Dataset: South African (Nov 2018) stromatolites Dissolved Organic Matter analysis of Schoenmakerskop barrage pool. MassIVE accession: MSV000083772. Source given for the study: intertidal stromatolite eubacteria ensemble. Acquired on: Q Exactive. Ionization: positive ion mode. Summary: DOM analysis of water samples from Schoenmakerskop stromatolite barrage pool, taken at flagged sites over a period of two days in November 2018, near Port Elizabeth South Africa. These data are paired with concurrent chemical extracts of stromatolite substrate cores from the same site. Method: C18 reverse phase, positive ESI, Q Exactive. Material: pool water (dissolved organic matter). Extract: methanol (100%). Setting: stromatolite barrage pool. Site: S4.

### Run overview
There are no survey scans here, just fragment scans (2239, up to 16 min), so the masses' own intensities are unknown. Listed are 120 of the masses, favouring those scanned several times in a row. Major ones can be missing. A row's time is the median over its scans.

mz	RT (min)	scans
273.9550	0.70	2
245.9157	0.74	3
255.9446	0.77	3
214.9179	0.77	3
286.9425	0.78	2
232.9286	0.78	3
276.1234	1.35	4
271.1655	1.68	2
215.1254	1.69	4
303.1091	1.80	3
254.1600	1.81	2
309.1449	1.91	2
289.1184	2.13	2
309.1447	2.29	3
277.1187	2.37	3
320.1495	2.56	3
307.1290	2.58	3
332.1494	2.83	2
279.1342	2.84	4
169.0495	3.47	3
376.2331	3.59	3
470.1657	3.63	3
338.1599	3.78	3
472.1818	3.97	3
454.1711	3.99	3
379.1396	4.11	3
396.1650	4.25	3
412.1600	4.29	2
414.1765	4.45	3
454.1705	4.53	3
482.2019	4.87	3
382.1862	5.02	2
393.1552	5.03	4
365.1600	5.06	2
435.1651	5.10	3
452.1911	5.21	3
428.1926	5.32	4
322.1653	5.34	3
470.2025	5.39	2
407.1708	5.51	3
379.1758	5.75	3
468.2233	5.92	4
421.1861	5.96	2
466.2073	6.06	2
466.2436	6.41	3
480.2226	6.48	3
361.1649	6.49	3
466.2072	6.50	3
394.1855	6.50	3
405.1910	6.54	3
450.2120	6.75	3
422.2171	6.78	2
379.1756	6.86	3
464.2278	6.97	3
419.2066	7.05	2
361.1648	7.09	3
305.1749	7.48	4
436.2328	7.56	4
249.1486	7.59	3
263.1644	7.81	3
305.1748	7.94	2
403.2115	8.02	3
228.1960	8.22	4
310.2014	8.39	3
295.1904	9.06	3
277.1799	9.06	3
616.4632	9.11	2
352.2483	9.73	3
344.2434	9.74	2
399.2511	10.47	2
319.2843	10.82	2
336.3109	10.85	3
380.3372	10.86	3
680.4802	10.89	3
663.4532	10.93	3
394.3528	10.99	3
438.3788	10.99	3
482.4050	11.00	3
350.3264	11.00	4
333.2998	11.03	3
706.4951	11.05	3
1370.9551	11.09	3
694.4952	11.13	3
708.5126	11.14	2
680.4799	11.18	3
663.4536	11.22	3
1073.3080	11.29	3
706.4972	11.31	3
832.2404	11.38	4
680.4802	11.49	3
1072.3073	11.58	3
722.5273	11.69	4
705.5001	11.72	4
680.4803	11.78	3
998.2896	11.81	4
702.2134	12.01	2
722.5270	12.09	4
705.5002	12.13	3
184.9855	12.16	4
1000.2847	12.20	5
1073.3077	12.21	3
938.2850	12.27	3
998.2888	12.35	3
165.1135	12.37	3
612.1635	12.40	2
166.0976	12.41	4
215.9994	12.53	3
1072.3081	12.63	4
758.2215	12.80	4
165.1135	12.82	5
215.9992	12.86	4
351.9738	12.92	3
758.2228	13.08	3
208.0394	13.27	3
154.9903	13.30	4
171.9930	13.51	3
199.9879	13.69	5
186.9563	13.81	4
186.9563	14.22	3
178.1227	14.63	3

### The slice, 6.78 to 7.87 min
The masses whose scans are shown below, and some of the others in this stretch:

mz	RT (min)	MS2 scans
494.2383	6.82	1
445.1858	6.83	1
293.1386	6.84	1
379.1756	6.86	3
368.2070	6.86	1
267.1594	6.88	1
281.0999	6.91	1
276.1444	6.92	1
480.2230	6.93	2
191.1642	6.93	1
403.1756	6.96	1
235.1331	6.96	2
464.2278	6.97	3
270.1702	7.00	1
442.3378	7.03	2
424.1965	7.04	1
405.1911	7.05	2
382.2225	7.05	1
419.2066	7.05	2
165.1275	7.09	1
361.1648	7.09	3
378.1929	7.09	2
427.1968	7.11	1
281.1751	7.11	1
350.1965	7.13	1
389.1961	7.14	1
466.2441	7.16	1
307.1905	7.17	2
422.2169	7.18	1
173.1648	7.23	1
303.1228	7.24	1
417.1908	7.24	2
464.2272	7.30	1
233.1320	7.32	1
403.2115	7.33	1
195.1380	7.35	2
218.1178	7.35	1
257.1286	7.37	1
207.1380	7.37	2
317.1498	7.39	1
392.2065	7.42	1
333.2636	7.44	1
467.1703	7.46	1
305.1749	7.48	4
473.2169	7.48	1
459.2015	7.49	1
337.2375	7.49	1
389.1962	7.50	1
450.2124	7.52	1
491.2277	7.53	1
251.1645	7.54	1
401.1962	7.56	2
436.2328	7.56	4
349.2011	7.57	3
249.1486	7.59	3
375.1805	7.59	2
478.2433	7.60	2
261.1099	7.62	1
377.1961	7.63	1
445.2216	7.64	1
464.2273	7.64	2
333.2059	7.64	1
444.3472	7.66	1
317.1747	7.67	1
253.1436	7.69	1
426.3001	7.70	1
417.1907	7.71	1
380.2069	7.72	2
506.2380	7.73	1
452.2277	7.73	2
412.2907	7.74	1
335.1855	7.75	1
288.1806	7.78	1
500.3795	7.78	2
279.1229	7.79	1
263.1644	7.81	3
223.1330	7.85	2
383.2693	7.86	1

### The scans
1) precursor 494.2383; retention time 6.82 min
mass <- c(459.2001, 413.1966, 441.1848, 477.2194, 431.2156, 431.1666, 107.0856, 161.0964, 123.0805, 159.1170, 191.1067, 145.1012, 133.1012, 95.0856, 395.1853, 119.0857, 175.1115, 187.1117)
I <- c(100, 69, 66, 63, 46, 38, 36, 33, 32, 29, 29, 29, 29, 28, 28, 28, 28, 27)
Composition C25H36NO9+; not identified further.
Annotated peaks: m/z 95.0856 C7H11+; m/z 107.0856 C8H11+; m/z 119.0857 C9H11+; m/z 123.0805 C8H11O+; m/z 133.1012 C10H13+; m/z 145.1012 C11H13+; m/z 159.1170 C12H15+; m/z 161.0964 C11H13O+; m/z 175.1115 C12H15O+; m/z 187.1117 C13H15O+; m/z 191.1067 C12H15O2+; m/z 395.1853 C24H27O5+; m/z 413.1966 C24H29O6+; m/z 431.2156 C20H33NO9+•; m/z 459.2001 C25H31O8+

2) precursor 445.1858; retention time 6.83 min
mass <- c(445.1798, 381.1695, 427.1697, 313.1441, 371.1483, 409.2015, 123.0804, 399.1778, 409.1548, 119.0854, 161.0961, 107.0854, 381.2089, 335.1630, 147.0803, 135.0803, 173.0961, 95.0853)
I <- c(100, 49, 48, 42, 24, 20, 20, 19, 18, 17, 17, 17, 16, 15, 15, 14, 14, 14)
Neutral losses: CH2O2 + H2O to 381.1695, C5H8O4 to 313.1441. By mass alone: 135.0803 C9H11O+, 123.0804 C8H11O+, 119.0854 C9H11+, 107.0854 C8H11+, 95.0853 C7H11+. Formula: undetermined. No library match.

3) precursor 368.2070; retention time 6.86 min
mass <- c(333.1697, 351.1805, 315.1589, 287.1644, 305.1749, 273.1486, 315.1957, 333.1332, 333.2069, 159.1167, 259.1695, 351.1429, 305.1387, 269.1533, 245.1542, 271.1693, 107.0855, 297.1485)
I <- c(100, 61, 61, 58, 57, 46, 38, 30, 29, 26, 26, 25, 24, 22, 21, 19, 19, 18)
C19H30NO6+; most likely C19H26O6 as [M+NH4]+. No structure assigned.
Annotated peaks: m/z 107.0855 C8H11+; m/z 159.1167 C12H15+; m/z 245.1542 C16H21O2+; m/z 259.1695 C17H23O2+; m/z 269.1533 C18H21O2+; m/z 271.1693 C18H23O2+; m/z 273.1486 C17H21O3+; m/z 287.1644 C18H23O3+; m/z 297.1485 C19H21O3+; m/z 305.1387 C17H21O5+; m/z 305.1749 C18H25O4+; m/z 315.1589 C19H23O4+; m/z 333.1697 C19H25O5+; m/z 351.1805 C19H27O6+

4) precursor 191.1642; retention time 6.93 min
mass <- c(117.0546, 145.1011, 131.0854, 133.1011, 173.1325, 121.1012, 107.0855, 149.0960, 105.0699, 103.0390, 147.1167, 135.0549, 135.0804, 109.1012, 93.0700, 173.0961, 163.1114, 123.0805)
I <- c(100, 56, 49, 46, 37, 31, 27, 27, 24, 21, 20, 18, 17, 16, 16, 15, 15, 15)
Tentative composition C10H23O3+. The call may need more than this one scan. Some main peaks are unassigned, so the spectrum may be mixed.

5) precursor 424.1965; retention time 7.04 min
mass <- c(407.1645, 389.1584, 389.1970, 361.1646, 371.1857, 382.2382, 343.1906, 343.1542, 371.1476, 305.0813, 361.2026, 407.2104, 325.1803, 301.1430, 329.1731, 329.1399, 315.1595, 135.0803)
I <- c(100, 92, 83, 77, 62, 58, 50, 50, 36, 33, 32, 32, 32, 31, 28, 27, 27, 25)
C21H30NO8+; most likely C21H26O8 as [M+NH4]+. No structure assigned.
Annotated peaks: m/z 135.0803 C9H11O+; m/z 301.1430 C18H21O4+; m/z 315.1595 C19H23O4+; m/z 343.1542 C20H23O5+; m/z 361.1646 C20H25O6+; m/z 389.1584 C21H25O7+

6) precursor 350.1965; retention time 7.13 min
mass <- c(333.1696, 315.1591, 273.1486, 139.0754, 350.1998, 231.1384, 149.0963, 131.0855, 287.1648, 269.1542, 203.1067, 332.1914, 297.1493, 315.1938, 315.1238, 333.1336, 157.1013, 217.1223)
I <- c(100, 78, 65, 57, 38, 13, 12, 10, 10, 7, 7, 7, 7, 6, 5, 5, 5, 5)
C19H28NO5+; most likely C19H24O5 as [M+NH4]+. No structure assigned.
Annotated peaks: m/z 131.0855 C10H11+; m/z 139.0754 C8H11O2+; m/z 149.0963 C10H13O+; m/z 157.1013 C12H13+; m/z 203.1067 C13H15O2+; m/z 217.1223 C14H17O2+; m/z 231.1384 C15H19O2+; m/z 269.1542 C18H21O2+; m/z 273.1486 C17H21O3+; m/z 287.1648 C18H23O3+; m/z 297.1493 C19H21O3+; m/z 315.1591 C19H23O4+; m/z 333.1696 C19H25O5+; m/z 350.1998 C19H28NO5+ (precursor)

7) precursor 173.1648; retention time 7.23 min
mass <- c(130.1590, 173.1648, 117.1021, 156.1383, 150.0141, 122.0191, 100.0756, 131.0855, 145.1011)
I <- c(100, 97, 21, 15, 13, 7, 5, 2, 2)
C9H21N2O+; most likely C9H20N2O as [M+H]+. No structure assigned. Likely class: Organic carbonic acids and derivatives.
Structure candidates for C9H20N2O [M+H]+, most likely first: 1,1-dibutylurea, CCCCN(CCCC)C(N)=O (0.46); other (0.54)
Annotated peaks: m/z 100.0756 C5H10NO+; m/z 117.1021 C5H13N2O+; m/z 130.1590 C8H20N+; m/z 156.1383 C9H18NO+; m/z 173.1648 C9H21N2O+ (precursor)

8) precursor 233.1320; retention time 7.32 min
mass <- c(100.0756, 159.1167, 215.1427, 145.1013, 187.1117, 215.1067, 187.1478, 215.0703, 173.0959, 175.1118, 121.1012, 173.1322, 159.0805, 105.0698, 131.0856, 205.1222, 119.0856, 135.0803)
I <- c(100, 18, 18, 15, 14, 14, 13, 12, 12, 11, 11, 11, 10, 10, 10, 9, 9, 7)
Tentative composition C18H17+. The call may need more than this one scan. Some main peaks are unassigned, so the spectrum may be mixed.

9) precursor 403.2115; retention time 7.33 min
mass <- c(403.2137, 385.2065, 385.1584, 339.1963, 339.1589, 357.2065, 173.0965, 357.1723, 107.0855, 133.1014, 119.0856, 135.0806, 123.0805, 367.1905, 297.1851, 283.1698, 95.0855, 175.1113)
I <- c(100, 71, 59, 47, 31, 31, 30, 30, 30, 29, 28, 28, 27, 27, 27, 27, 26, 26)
Composition C23H31O6+; not identified further.
Annotated peaks: m/z 95.0855 C7H11+; m/z 107.0855 C8H11+; m/z 119.0856 C9H11+; m/z 123.0805 C8H11O+; m/z 133.1014 C10H13+; m/z 135.0806 C9H11O+; m/z 173.0965 C12H13O+; m/z 175.1113 C12H15O+; m/z 283.1698 C19H23O2+; m/z 297.1851 C20H25O2+; m/z 339.1589 C21H23O4+; m/z 339.1963 C22H27O3+; m/z 357.2065 C22H29O4+; m/z 367.1905 C23H27O4+; m/z 403.2137 C23H31O6+ (precursor)

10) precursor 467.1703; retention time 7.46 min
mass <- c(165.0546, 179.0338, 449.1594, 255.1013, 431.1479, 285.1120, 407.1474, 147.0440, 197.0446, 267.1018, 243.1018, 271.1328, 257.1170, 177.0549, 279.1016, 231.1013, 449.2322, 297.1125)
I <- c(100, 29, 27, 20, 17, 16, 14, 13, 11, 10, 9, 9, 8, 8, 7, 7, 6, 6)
Composition C26H27O8+; not identified further.
Annotated peaks: m/z 147.0440 C9H7O2+; m/z 165.0546 C9H9O3+; m/z 177.0549 C10H9O3+; m/z 179.0338 C9H7O4+; m/z 197.0446 C9H9O5+; m/z 231.1013 C14H15O3+; m/z 243.1018 C15H15O3+; m/z 255.1013 C16H15O3+; m/z 257.1170 C16H17O3+; m/z 267.1018 C17H15O3+; m/z 271.1328 C17H19O3+; m/z 279.1016 C18H15O3+; m/z 285.1120 C17H17O4+; m/z 297.1125 C18H17O4+; m/z 431.1479 C26H23O6+; m/z 449.1594 C26H25O7+

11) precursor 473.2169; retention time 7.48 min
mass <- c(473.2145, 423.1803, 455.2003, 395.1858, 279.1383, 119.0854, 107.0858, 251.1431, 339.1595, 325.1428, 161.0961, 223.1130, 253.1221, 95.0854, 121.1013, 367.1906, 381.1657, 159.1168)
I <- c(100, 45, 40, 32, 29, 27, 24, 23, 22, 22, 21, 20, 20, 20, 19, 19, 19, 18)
Composition C26H33O8+; not identified further.
Annotated peaks: m/z 95.0854 C7H11+; m/z 107.0858 C8H11+; m/z 119.0854 C9H11+; m/z 121.1013 C9H13+; m/z 159.1168 C12H15+; m/z 161.0961 C11H13O+; m/z 251.1431 C18H19O+; m/z 253.1221 C17H17O2+; m/z 279.1383 C19H19O2+; m/z 325.1428 C20H21O4+; m/z 339.1595 C21H23O4+; m/z 367.1906 C23H27O4+; m/z 395.1858 C24H27O5+; m/z 423.1803 C25H27O6+; m/z 473.2145 C26H33O8+ (precursor)

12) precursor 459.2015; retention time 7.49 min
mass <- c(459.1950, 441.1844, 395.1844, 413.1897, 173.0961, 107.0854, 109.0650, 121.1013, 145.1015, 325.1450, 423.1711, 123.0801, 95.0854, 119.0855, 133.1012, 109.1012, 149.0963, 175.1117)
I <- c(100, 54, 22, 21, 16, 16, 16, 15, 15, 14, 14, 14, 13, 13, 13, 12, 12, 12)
Neutral losses: CH2O2 + H2O to 395.1844. By mass alone: 149.0963 C10H13O+, 145.1015 C11H13+, 133.1012 C10H13+, 123.0801 C8H11O+, 121.1013 C9H13+, 119.0855 C9H11+, 109.1012 C8H13+, 109.0650 C7H9O+, 107.0854 C8H11+, 95.0854 C7H11+. Formula: undetermined. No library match.

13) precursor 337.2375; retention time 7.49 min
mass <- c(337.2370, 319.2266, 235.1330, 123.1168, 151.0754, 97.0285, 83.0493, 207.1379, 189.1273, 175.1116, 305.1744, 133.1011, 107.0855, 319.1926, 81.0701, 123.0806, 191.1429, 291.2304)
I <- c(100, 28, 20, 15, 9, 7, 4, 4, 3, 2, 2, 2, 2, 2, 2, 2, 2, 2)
Composition C20H33O4+; not identified further. This scan alone may not settle the call.
Annotated peaks: m/z 81.0701 C6H9+; m/z 83.0493 C5H7O+; m/z 97.0285 C5H5O2+; m/z 107.0855 C8H11+; m/z 123.0806 C8H11O+; m/z 123.1168 C9H15+; m/z 133.1011 C10H13+; m/z 151.0754 C9H11O2+; m/z 175.1116 C12H15O+; m/z 189.1273 C13H17O+; m/z 191.1429 C13H19O+; m/z 207.1379 C13H19O2+; m/z 235.1330 C14H19O3+; m/z 319.2266 C20H31O3+; m/z 337.2370 C20H33O4+ (precursor)

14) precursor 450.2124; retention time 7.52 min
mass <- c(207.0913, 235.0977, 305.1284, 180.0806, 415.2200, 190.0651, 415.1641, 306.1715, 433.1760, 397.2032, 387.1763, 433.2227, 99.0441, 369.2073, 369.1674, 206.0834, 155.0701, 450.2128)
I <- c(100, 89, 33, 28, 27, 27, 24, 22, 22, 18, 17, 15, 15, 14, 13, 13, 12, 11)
C24H28N5O4+; most likely C24H27N5O4 as [M+H]+. No structure assigned.
Structure candidates for C24H27N5O4 [M+H]+, most likely first: CC(=O)CCC(=O)N(Cc1ccc(-c2ccccc2-c2nn[nH]n2)cc1)C(C(=O)O)C(C)C (0.47); other (0.53)
Annotated peaks: m/z 99.0441 C5H7O2+; m/z 155.0701 C8H11O3+; m/z 180.0806 C13H10N+; m/z 190.0651 C14H8N+; m/z 206.0834 C14H10N2+•; m/z 207.0913 C14H11N2+; m/z 235.0977 C14H11N4+; m/z 305.1284 C19H17N2O2+; m/z 306.1715 C18H20N5+; m/z 369.1674 C20H23N3O4+•; m/z 450.2128 C24H28N5O4+ (precursor)

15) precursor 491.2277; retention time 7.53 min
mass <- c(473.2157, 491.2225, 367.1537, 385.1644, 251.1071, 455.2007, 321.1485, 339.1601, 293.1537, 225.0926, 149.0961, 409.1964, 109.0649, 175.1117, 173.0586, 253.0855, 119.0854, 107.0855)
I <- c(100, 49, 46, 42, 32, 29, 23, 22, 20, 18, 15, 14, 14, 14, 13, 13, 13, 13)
Composition C26H35O9+; not identified further.
Annotated peaks: m/z 107.0855 C8H11+; m/z 109.0649 C7H9O+; m/z 119.0854 C9H11+; m/z 149.0961 C10H13O+; m/z 175.1117 C12H15O+; m/z 251.1071 C17H15O2+; m/z 253.0855 C16H13O3+; m/z 293.1537 C20H21O2+; m/z 385.1644 C22H25O6+; m/z 473.2157 C26H33O8+; m/z 491.2225 C26H35O9+ (precursor)

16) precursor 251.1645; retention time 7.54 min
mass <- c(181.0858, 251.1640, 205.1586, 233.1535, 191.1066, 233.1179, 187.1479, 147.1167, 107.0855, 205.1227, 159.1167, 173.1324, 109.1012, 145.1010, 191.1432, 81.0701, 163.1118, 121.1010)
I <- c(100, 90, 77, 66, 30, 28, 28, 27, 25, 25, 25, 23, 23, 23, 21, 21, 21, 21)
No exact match. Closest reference: Damsin, C=C1C(=O)OC2C1CCC(C)C1CCC(=O)C12C ([M+H]+ 249.1485), shifted by +2.0157 (+H2). 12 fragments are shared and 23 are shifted. That gives C15H22O3 ([M+H]+). The formula is firmer than the structure.
Annotated peaks: m/z 81.0701 C6H9+; m/z 107.0855 C8H11+; m/z 109.1012 C8H13+; m/z 121.1010 C9H13+; m/z 145.1010 C11H13+; m/z 147.1167 C11H15+; m/z 159.1167 C12H15+; m/z 163.1118 C11H15O+; m/z 173.1324 C13H17+; m/z 187.1479 C14H19+; m/z 191.1066 C12H15O2+; m/z 191.1432 C13H19O+; m/z 205.1586 C14H21O+; m/z 233.1535 C15H21O2+; m/z 251.1640 C15H23O3+ (precursor)

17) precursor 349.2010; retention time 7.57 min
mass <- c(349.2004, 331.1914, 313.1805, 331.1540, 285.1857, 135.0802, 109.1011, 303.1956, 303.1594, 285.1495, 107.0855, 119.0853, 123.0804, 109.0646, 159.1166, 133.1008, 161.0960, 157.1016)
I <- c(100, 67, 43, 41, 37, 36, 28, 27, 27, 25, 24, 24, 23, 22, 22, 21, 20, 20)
C20H29O5+; most likely C20H28O5 as [M+H]+. No structure assigned.
Annotated peaks: m/z 107.0855 C8H11+; m/z 109.0646 C7H9O+; m/z 109.1011 C8H13+; m/z 119.0853 C9H11+; m/z 123.0804 C8H11O+; m/z 133.1008 C10H13+; m/z 135.0802 C9H11O+; m/z 157.1016 C12H13+; m/z 159.1166 C12H15+; m/z 161.0960 C11H13O+; m/z 285.1857 C19H25O2+; m/z 303.1594 C18H23O4+; m/z 303.1956 C19H27O3+; m/z 313.1805 C20H25O3+; m/z 349.2004 C20H29O5+ (precursor)

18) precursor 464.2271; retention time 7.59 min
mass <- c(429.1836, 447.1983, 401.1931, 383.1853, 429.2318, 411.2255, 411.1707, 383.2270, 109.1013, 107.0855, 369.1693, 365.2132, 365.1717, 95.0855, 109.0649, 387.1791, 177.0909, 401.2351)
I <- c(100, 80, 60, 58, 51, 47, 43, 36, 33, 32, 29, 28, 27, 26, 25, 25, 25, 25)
Tentative composition C24H34NO8+.
Annotated peaks: m/z 95.0855 C7H11+; m/z 107.0855 C8H11+; m/z 109.0649 C7H9O+; m/z 109.1013 C8H13+; m/z 177.0909 C11H13O2+; m/z 369.1693 C22H25O5+; m/z 383.1853 C23H27O5+; m/z 387.1791 C22H27O6+; m/z 411.2255 C21H33NO7+•

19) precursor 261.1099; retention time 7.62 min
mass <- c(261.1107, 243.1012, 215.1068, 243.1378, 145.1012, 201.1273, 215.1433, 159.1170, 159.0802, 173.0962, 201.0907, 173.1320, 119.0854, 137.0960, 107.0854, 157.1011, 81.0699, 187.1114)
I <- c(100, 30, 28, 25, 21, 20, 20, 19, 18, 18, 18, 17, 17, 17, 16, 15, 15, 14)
C13H18NaO4+; most likely C13H18O4 as [M+Na]+. No structure assigned. This scan alone may not settle the call.
Annotated peaks: m/z 81.0699 C6H9+; m/z 107.0854 C8H11+; m/z 119.0854 C9H11+; m/z 137.0960 C9H13O+; m/z 145.1012 C11H13+; m/z 157.1011 C12H13+; m/z 159.0802 C11H11O+; m/z 159.1170 C12H15+; m/z 173.0962 C12H13O+; m/z 187.1114 C13H15O+; m/z 201.0907 C13H13O2+; m/z 261.1107 C13H18NaO4+ (precursor)

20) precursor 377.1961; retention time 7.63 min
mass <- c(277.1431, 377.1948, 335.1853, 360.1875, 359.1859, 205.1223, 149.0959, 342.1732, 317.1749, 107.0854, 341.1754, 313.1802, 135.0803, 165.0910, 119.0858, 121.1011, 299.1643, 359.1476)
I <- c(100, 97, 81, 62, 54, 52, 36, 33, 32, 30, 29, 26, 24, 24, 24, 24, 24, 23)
C21H29O6+; most likely C21H28O6 as [M+H]+. No structure assigned.
Annotated peaks: m/z 107.0854 C8H11+; m/z 119.0858 C9H11+; m/z 121.1011 C9H13+; m/z 135.0803 C9H11O+; m/z 149.0959 C10H13O+; m/z 165.0910 C10H13O2+; m/z 205.1223 C13H17O2+; m/z 277.1431 C16H21O4+; m/z 299.1643 C19H23O3+; m/z 313.1802 C20H25O3+; m/z 317.1749 C19H25O4+; m/z 335.1853 C19H27O5+; m/z 341.1754 C21H25O4+; m/z 359.1859 C21H27O5+; m/z 377.1948 C21H29O6+ (precursor)

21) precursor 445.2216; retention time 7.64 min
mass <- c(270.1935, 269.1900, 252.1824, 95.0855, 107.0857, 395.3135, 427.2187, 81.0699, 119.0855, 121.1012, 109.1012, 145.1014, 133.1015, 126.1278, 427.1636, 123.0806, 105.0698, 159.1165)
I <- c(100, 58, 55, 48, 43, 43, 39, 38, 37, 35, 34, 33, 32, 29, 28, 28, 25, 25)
Tentative composition C25H33O7+. This scan alone may not settle the call.
Annotated peaks: m/z 81.0699 C6H9+; m/z 95.0855 C7H11+; m/z 105.0698 C8H9+; m/z 107.0857 C8H11+; m/z 109.1012 C8H13+; m/z 119.0855 C9H11+; m/z 121.1012 C9H13+; m/z 123.0806 C8H11O+; m/z 133.1015 C10H13+; m/z 145.1014 C11H13+; m/z 159.1165 C12H15+; m/z 269.1900 C19H25O+

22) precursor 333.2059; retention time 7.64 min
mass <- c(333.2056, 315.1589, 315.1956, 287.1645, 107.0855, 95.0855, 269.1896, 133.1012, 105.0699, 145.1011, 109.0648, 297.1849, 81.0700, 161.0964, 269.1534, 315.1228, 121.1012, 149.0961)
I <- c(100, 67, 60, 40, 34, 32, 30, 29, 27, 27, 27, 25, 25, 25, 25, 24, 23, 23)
Composition C20H29O4+; not identified further.
Annotated peaks: m/z 81.0700 C6H9+; m/z 95.0855 C7H11+; m/z 105.0699 C8H9+; m/z 107.0855 C8H11+; m/z 109.0648 C7H9O+; m/z 121.1012 C9H13+; m/z 133.1012 C10H13+; m/z 145.1011 C11H13+; m/z 149.0961 C10H13O+; m/z 161.0964 C11H13O+; m/z 269.1534 C18H21O2+; m/z 269.1896 C19H25O+; m/z 287.1645 C18H23O3+; m/z 297.1849 C20H25O2+; m/z 315.1956 C20H27O3+; m/z 333.2056 C20H29O4+ (precursor)

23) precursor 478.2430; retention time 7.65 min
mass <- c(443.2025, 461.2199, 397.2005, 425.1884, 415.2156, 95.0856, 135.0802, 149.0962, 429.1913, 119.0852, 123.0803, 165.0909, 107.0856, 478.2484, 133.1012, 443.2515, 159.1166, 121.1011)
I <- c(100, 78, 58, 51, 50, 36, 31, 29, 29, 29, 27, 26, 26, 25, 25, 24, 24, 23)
C25H36NO8+; most likely C25H32O8 as [M+NH4]+. No structure assigned.
Annotated peaks: m/z 95.0856 C7H11+; m/z 107.0856 C8H11+; m/z 119.0852 C9H11+; m/z 121.1011 C9H13+; m/z 123.0803 C8H11O+; m/z 133.1012 C10H13+; m/z 135.0802 C9H11O+; m/z 149.0962 C10H13O+; m/z 159.1166 C12H15+; m/z 165.0909 C10H13O2+; m/z 397.2005 C24H29O5+; m/z 429.1913 C24H29O7+; m/z 478.2484 C25H36NO8+ (precursor)

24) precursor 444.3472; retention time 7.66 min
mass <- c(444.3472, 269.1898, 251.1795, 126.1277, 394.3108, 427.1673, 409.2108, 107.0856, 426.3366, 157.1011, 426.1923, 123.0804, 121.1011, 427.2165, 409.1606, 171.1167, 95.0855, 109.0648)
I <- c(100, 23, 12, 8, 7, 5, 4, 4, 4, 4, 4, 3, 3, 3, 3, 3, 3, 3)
C28H46NO3+; most likely C28H45NO3 as [M+H]+. No structure assigned. Likely class: Steroids and steroid derivatives.
Annotated peaks: m/z 95.0855 C7H11+; m/z 107.0856 C8H11+; m/z 109.0648 C7H9O+; m/z 121.1011 C9H13+; m/z 123.0804 C8H11O+; m/z 126.1277 C8H16N+; m/z 157.1011 C12H13+; m/z 171.1167 C13H15+; m/z 269.1898 C19H25O+; m/z 394.3108 C27H40NO+; m/z 426.3366 C28H44NO2+; m/z 444.3472 C28H46NO3+ (precursor)

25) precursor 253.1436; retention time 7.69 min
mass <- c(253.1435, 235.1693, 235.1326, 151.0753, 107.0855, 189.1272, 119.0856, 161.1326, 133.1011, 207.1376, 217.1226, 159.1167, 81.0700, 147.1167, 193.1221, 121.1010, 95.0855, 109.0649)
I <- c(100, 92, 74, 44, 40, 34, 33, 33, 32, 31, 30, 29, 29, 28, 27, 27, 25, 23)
Composition C14H21O4+; not identified further.
Annotated peaks: m/z 81.0700 C6H9+; m/z 95.0855 C7H11+; m/z 107.0855 C8H11+; m/z 109.0649 C7H9O+; m/z 119.0856 C9H11+; m/z 121.1010 C9H13+; m/z 133.1011 C10H13+; m/z 147.1167 C11H15+; m/z 151.0753 C9H11O2+; m/z 159.1167 C12H15+; m/z 161.1326 C12H17+; m/z 189.1272 C13H17O+; m/z 193.1221 C12H17O2+; m/z 207.1376 C13H19O2+; m/z 217.1226 C14H17O2+; m/z 235.1326 C14H19O3+; m/z 253.1435 C14H21O4+ (precursor)

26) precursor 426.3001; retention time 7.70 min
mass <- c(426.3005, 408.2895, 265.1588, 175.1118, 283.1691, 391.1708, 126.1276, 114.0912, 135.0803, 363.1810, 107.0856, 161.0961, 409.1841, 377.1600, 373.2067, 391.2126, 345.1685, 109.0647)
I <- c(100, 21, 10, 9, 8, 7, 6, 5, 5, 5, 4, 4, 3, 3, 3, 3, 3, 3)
Composition C27H40NO3+; not identified further.
Annotated peaks: m/z 107.0856 C8H11+; m/z 109.0647 C7H9O+; m/z 114.0912 C6H12NO+; m/z 126.1276 C8H16N+; m/z 135.0803 C9H11O+; m/z 161.0961 C11H13O+; m/z 175.1118 C12H15O+; m/z 265.1588 C19H21O+; m/z 283.1691 C19H23O2+; m/z 408.2895 C27H38NO2+; m/z 426.3005 C27H40NO3+ (precursor)

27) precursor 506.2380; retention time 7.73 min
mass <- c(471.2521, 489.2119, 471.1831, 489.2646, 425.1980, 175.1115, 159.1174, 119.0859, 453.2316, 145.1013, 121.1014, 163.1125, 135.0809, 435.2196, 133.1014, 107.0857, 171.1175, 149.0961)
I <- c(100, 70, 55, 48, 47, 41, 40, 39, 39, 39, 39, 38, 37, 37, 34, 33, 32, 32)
Neutral losses: NH3 to 489.2119. By mass alone: 149.0961 C10H13O+, 145.1013 C11H13+, 135.0809 C9H11O+, 133.1014 C10H13+, 121.1014 C9H13+, 119.0859 C9H11+, 107.0857 C8H11+. Formula: undetermined. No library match.

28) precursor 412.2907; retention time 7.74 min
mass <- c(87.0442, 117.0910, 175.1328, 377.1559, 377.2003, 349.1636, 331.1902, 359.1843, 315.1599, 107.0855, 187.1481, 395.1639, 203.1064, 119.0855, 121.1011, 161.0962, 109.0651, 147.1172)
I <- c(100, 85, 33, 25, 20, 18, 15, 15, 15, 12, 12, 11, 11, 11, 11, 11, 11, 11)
C19H42NO8+; most likely C19H38O8 as [M+NH4]+. No structure assigned. This scan alone may not settle the call.
Structure candidates for C19H38O8 [M+NH4]+, most likely first: CC(O)COC(C)COC(C)COC(C)COC(C)COC(C)COC=O (in silico) (0.13); CC(COC(C)COC(C)COC(C)COC(C)COC(C)CO)OC=O (in silico) (0.05); other (0.82)
Annotated peaks: m/z 87.0442 C4H7O2+; m/z 107.0855 C8H11+; m/z 109.0651 C7H9O+; m/z 117.0910 C6H13O2+; m/z 119.0855 C9H11+; m/z 121.1011 C9H13+; m/z 147.1172 C11H15+; m/z 161.0962 C11H13O+; m/z 175.1328 C9H19O3+; m/z 187.1481 C14H19+; m/z 203.1064 C13H15O2+

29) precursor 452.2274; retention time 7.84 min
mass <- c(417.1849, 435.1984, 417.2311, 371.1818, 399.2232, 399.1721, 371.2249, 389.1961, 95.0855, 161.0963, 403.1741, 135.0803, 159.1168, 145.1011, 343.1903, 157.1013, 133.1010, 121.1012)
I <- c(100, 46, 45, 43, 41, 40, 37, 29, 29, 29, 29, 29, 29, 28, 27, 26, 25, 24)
C23H34NO8+; most likely C23H30O8 as [M+NH4]+. No structure assigned.
Annotated peaks: m/z 95.0855 C7H11+; m/z 121.1012 C9H13+; m/z 133.1010 C10H13+; m/z 135.0803 C9H11O+; m/z 145.1011 C11H13+; m/z 157.1013 C12H13+; m/z 159.1168 C12H15+; m/z 161.0963 C11H13O+; m/z 343.1903 C21H27O4+; m/z 389.1961 C22H29O6+; m/z 403.1741 C22H27O7+

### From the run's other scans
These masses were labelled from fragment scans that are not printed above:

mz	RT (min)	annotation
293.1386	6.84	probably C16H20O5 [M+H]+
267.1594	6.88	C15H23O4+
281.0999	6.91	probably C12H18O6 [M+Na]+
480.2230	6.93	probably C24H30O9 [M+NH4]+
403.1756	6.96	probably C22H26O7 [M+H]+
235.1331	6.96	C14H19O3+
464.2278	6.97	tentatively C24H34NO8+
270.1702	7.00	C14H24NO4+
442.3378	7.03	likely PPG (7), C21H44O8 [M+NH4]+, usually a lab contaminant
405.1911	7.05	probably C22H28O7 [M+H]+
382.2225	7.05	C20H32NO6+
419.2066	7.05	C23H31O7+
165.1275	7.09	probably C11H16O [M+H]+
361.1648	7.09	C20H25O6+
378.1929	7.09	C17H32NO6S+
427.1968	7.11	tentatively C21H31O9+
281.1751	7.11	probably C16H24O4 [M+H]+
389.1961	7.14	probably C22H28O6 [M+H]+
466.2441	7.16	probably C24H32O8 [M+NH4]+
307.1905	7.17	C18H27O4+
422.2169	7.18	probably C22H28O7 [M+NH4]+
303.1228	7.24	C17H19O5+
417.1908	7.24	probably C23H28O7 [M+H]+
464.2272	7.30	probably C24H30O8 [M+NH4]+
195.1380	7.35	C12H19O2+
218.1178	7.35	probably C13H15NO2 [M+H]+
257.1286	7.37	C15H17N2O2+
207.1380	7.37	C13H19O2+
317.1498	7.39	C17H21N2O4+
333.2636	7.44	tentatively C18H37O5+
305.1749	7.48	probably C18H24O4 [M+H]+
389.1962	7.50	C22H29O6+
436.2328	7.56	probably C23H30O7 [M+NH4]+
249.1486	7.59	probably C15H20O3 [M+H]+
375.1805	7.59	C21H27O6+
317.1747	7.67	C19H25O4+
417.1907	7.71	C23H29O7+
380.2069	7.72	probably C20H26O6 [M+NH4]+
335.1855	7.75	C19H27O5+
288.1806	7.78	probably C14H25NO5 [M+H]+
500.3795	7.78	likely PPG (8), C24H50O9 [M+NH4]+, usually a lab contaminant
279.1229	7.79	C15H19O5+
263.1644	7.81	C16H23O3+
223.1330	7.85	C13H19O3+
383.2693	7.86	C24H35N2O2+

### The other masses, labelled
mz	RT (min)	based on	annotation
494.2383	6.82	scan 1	C25H36NO9+
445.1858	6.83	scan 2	unknown
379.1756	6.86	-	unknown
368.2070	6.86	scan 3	probably C19H26O6 [M+NH4]+
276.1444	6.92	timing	probably [M+NH4]+ of the molecule that gives 281.0999 (C12H18O6)
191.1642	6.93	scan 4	tentatively C10H23O3+ (the spectrum may be mixed)
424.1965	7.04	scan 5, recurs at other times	probably C21H26O8 [M+NH4]+ (perhaps background, or a peak's tail)
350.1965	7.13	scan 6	probably C19H24O5 [M+NH4]+
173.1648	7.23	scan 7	probably C9H20N2O [M+H]+
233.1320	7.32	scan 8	tentatively C18H17+ (the spectrum may be mixed)
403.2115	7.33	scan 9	C23H31O6+
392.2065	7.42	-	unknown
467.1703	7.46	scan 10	C26H27O8+
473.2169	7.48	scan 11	C26H33O8+
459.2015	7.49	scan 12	unknown
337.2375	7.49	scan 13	probably C20H33O4+
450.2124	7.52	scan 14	probably C24H27N5O4 [M+H]+
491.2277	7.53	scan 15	C26H35O9+
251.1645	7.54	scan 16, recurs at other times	probably C15H22O3 [M+H]+ (perhaps background, or a peak's tail)
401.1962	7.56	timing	probably [M+H-H2O]+ of the molecule that gives 436.2328 (C23H30O7)
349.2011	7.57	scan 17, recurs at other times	probably C20H28O5 [M+H]+ (perhaps background, or a peak's tail)
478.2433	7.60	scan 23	probably C25H32O8 [M+NH4]+
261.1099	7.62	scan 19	probably C13H18O4 [M+Na]+
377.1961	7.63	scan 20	probably C21H28O6 [M+H]+
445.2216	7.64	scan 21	tentatively C25H33O7+
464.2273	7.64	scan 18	tentatively C24H34NO8+
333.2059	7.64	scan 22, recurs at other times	C20H29O4+ (perhaps background, or a peak's tail)
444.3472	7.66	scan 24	probably C28H45NO3 [M+H]+
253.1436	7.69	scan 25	C14H21O4+
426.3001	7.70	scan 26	C27H40NO3+
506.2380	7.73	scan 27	unknown
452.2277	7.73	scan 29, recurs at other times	probably C23H30O8 [M+NH4]+ (perhaps background, or a peak's tail)
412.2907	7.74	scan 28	probably C19H38O8 [M+NH4]+

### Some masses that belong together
- At 6.91 min, 2 masses probably come from one molecule, C12H18O6: 281.0999 [M+Na]+ and 276.1444 [M+NH4]+.
- At 7.56 min, 2 masses probably come from one molecule, C23H30O7: 436.2328 [M+NH4]+ and 401.1962 [M+H-H2O]+.